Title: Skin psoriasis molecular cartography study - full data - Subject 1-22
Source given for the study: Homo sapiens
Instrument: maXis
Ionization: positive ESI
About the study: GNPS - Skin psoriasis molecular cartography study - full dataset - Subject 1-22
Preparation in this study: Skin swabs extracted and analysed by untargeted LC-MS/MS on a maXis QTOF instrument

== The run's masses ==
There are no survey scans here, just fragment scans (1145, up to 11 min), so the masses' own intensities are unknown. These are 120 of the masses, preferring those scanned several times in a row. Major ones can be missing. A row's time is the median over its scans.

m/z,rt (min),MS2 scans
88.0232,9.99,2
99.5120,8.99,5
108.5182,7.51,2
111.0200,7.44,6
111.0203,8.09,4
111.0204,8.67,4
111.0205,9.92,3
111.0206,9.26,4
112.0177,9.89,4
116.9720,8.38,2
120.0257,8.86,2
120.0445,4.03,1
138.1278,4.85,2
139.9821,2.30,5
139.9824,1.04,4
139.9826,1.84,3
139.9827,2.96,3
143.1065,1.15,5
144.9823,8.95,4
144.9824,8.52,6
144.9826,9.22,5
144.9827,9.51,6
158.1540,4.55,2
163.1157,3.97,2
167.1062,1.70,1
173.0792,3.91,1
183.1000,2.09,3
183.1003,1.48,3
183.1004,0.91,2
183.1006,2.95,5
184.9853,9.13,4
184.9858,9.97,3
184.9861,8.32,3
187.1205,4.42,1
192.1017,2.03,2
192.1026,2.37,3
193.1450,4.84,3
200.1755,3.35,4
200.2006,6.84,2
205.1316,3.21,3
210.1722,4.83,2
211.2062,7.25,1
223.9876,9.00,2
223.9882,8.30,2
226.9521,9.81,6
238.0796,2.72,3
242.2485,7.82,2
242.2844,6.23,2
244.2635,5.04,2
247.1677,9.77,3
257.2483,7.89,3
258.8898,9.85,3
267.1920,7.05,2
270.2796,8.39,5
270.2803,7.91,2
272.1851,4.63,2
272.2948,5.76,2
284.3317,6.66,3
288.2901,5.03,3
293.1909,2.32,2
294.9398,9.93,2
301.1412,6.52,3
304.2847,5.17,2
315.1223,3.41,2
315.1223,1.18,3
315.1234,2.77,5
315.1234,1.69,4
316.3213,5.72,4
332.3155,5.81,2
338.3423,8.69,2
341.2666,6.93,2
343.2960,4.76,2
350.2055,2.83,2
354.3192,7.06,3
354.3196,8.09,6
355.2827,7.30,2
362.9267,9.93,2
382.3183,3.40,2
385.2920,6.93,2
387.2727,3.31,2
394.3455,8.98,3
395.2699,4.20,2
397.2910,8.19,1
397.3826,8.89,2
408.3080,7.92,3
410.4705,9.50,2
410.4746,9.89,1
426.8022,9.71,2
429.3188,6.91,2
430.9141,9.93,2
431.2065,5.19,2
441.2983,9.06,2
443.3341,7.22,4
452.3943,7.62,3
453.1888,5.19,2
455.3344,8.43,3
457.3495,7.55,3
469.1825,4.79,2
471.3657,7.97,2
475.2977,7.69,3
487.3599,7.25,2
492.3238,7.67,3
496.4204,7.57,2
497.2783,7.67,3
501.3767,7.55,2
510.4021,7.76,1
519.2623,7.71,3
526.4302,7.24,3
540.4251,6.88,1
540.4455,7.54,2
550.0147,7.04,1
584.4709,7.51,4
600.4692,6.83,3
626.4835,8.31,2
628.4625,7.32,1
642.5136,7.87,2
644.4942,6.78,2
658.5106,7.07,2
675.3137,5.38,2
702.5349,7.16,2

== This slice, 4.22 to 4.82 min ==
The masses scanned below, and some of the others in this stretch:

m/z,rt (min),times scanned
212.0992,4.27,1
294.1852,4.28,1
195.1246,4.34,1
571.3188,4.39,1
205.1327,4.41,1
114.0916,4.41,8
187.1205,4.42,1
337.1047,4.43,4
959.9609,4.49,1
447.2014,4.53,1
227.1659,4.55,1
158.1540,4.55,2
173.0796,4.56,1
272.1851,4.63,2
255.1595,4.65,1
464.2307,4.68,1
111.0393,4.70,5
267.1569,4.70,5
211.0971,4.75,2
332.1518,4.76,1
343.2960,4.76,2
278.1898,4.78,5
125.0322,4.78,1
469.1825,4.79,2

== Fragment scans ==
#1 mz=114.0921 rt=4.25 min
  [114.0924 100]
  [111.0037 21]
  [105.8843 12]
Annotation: Best ion formula, uncertain: C6H12NO+. This scan alone may not settle the call.

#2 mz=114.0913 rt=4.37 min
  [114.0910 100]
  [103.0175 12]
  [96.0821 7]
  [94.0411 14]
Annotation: Best ion formula, uncertain: C6H12NO+. This scan alone may not settle the call.

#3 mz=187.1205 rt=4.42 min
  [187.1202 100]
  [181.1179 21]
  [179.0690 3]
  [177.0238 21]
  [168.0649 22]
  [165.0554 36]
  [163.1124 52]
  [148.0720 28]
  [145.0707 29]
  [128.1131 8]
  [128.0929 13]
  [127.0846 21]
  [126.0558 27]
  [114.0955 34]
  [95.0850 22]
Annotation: Best ion formula, uncertain: C10H16N2Na+. Another ion of the same compound would help confirm this. Some main peaks are unassigned, so the spectrum may be mixed.

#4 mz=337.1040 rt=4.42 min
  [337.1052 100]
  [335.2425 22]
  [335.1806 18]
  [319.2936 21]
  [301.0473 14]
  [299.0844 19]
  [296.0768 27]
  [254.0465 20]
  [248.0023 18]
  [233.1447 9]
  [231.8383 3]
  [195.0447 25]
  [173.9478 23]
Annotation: Best ion formula, uncertain: C18H18NaO5+. Another ion of the same compound would help confirm this. Some main peaks are unassigned, so the spectrum may be mixed.

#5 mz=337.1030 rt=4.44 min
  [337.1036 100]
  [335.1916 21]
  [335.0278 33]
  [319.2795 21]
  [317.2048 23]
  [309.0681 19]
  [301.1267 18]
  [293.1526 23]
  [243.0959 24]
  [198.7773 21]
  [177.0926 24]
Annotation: Best ion formula, uncertain: C18H18NaO5+. Another ion of the same compound would help confirm this. Some main peaks are unassigned, so the spectrum may be mixed.

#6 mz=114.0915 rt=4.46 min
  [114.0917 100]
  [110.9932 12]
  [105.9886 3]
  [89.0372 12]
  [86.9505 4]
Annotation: Best ion formula, uncertain: C6H12NO+.

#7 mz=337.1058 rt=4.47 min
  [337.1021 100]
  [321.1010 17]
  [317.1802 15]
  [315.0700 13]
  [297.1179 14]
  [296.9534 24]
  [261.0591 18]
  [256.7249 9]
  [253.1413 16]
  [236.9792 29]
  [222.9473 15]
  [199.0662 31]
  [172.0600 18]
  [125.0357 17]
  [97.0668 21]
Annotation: Best ion formula, uncertain: C18H18NaO5+. Another ion of the same compound would help confirm this. Some main peaks are unassigned, so the spectrum may be mixed.

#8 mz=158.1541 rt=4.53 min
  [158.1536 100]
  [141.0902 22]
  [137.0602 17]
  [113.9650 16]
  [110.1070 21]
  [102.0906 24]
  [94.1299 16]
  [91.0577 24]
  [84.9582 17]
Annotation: C9H20NO+; most likely C9H19NO as [M+H]+. No structure assigned. Some main peaks are unassigned, so the spectrum may be mixed.

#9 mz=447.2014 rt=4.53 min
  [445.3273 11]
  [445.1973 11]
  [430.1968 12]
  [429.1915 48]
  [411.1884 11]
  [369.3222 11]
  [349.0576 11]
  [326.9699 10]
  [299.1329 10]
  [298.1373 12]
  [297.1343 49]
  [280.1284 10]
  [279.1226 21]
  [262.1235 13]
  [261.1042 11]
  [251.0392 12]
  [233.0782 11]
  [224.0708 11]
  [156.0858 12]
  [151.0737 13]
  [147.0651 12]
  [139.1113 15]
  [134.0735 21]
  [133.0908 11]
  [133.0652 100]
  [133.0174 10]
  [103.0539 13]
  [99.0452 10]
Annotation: Best ion formula, uncertain: C24H31O8+.
Assigned peaks: m/z 429.1915 C24H29O7+ (loss of H2O); m/z 297.1343 C15H21O6+; m/z 279.1226 C15H19O5+; m/z 147.0651 C6H11O4+; m/z 139.1113 C9H15O+; m/z 134.0735 C9H10O+•; m/z 133.0652 C9H9O+; m/z 103.0539 C8H7+

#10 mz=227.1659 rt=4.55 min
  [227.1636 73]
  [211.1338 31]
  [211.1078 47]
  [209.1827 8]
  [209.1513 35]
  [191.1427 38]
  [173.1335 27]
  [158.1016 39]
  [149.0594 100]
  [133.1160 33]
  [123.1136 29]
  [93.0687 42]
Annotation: Best ion formula, uncertain: C13H23O3+. This scan alone may not settle the call. Some main peaks are unassigned, so the spectrum may be mixed.

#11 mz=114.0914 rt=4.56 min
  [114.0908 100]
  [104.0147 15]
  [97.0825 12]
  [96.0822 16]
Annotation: The ion is C6H12NO+. This scan alone may not settle the call.

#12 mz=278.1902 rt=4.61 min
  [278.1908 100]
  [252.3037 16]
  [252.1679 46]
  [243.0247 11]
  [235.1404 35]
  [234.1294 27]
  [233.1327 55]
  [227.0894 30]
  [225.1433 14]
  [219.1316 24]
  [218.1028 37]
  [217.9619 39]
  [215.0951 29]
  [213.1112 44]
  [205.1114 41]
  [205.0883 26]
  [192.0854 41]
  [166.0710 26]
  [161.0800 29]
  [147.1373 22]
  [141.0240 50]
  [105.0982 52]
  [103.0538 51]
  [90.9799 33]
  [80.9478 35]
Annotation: Best ion formula, uncertain: C20H24N+. Some main peaks are unassigned, so the spectrum may be mixed.

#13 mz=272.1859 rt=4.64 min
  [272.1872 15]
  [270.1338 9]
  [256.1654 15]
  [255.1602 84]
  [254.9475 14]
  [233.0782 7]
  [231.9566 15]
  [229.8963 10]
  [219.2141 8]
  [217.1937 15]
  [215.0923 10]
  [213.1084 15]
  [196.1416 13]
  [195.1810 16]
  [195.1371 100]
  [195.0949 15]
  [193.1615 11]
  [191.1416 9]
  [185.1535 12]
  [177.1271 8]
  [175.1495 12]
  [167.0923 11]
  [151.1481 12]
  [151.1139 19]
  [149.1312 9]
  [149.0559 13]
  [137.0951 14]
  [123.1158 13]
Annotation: Best ion formula, uncertain: C14H26NO4+.
Assigned peaks: m/z 272.1872 C14H26NO4+ (precursor); m/z 255.1602 C14H23O4+ (loss of NH3); m/z 195.1371 C12H19O2+ (loss of C2H7NO2); m/z 191.1416 C13H19O+; m/z 185.1535 C11H21O2+ (loss of C3H5NO2); m/z 177.1271 C12H17O+; m/z 151.1481 C11H19+; m/z 149.1312 C11H17+; m/z 137.0951 C9H13O+; m/z 123.1158 C9H15+

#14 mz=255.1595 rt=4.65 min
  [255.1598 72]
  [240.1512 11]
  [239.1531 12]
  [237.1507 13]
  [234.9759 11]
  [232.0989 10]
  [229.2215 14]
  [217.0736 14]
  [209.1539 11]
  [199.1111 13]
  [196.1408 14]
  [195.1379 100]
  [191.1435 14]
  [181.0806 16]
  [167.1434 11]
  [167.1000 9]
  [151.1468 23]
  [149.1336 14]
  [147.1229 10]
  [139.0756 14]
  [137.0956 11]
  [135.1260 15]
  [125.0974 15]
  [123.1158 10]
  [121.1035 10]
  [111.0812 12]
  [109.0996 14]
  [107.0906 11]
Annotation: The ion is C14H23O4+.
Assigned peaks: m/z 255.1598 C14H23O4+ (precursor); m/z 209.1539 C13H21O2+ (loss of CH2O2); m/z 195.1379 C12H19O2+ (loss of C2H4O2); m/z 191.1435 C13H19O+ (loss of CH2O2 + H2O); m/z 167.1434 C11H19O+ (loss of C3H4O3); m/z 151.1468 C11H19+; m/z 149.1336 C11H17+; m/z 139.0756 C8H11O2+; m/z 137.0956 C9H13O+; m/z 123.1158 C9H15+; m/z 111.0812 C7H11O+

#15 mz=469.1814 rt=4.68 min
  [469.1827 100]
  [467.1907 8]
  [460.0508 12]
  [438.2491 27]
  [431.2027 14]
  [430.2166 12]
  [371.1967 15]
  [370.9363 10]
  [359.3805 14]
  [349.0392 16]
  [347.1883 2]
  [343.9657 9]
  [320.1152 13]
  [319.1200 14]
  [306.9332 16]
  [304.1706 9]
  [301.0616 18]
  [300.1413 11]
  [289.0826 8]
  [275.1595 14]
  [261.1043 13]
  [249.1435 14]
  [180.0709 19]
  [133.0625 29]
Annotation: Best ion formula, uncertain: C24H30NaO8+. Another ion of the same compound would help confirm this. Some main peaks are unassigned, so the spectrum may be mixed.

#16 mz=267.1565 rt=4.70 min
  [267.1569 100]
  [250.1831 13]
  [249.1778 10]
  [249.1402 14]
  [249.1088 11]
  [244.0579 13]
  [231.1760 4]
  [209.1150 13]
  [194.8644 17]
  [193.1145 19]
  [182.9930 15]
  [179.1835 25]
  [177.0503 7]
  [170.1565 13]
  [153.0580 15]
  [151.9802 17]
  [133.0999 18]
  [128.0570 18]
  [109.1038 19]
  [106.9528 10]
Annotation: The ion is C13H24NaO4+. Another ion of the same compound would help confirm this. Some main peaks are unassigned, so the spectrum may be mixed.

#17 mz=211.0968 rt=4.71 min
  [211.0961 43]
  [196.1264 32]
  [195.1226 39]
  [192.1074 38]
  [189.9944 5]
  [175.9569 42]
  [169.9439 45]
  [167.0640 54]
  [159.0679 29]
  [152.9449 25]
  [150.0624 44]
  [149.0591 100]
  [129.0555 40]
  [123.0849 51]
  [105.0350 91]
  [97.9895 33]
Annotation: Best ion formula, uncertain: C11H15O4+. Some main peaks are unassigned, so the spectrum may be mixed.

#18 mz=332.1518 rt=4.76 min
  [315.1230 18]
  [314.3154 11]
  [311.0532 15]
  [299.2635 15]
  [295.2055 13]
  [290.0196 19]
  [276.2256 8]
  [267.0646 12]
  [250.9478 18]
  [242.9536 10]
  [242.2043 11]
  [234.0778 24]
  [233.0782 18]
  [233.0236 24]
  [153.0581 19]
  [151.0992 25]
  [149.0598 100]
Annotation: Best ion formula, uncertain: C18H22NO5+. This scan alone may not settle the call.

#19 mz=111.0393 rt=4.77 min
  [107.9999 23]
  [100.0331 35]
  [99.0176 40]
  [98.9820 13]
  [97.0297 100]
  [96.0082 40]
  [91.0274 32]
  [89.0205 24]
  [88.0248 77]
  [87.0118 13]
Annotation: No annotation.

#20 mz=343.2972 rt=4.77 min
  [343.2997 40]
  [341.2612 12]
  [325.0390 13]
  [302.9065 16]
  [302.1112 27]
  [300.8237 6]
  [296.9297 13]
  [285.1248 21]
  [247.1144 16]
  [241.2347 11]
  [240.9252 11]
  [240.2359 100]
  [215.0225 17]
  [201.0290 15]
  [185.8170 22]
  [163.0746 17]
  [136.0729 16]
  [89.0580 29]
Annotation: Best ion formula, uncertain: C19H39N2O3+. Some main peaks are unassigned, so the spectrum may be mixed.

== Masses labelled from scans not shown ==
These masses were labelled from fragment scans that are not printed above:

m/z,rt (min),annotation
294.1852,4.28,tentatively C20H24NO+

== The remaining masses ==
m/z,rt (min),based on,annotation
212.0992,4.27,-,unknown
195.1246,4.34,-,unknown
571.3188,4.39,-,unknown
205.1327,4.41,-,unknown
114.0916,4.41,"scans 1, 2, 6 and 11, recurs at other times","tentatively C6H12NO+ (perhaps background, or a peak's tail)"
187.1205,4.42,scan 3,tentatively C10H16N2Na+ (the spectrum may be mixed)
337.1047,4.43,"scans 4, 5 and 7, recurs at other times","tentatively C18H18NaO5+ (the spectrum may be mixed) (perhaps background, or a peak's tail)"
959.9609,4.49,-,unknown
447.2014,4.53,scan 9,tentatively C24H31O8+
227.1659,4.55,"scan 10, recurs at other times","tentatively C13H23O3+ (the spectrum may be mixed) (perhaps background, or a peak's tail)"
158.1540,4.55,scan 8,probably C9H19NO [M+H]+ (the spectrum may be mixed)
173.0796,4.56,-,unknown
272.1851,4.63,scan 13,tentatively C14H26NO4+
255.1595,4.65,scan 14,C14H23O4+
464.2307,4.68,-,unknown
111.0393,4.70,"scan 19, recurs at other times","unknown (perhaps background, or a peak's tail)"
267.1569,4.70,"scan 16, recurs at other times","probably C13H24NaO4+ (the spectrum may be mixed) (perhaps background, or a peak's tail)"
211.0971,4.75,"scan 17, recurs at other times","tentatively C11H15O4+ (the spectrum may be mixed) (perhaps background, or a peak's tail)"
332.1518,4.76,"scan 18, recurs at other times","tentatively C18H22NO5+ (perhaps background, or a peak's tail)"
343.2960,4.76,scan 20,tentatively C19H39N2O3+ (the spectrum may be mixed)
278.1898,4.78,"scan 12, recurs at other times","tentatively C20H24N+ (the spectrum may be mixed) (perhaps background, or a peak's tail)"
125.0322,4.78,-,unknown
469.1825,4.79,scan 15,tentatively C24H30NaO8+ (the spectrum may be mixed)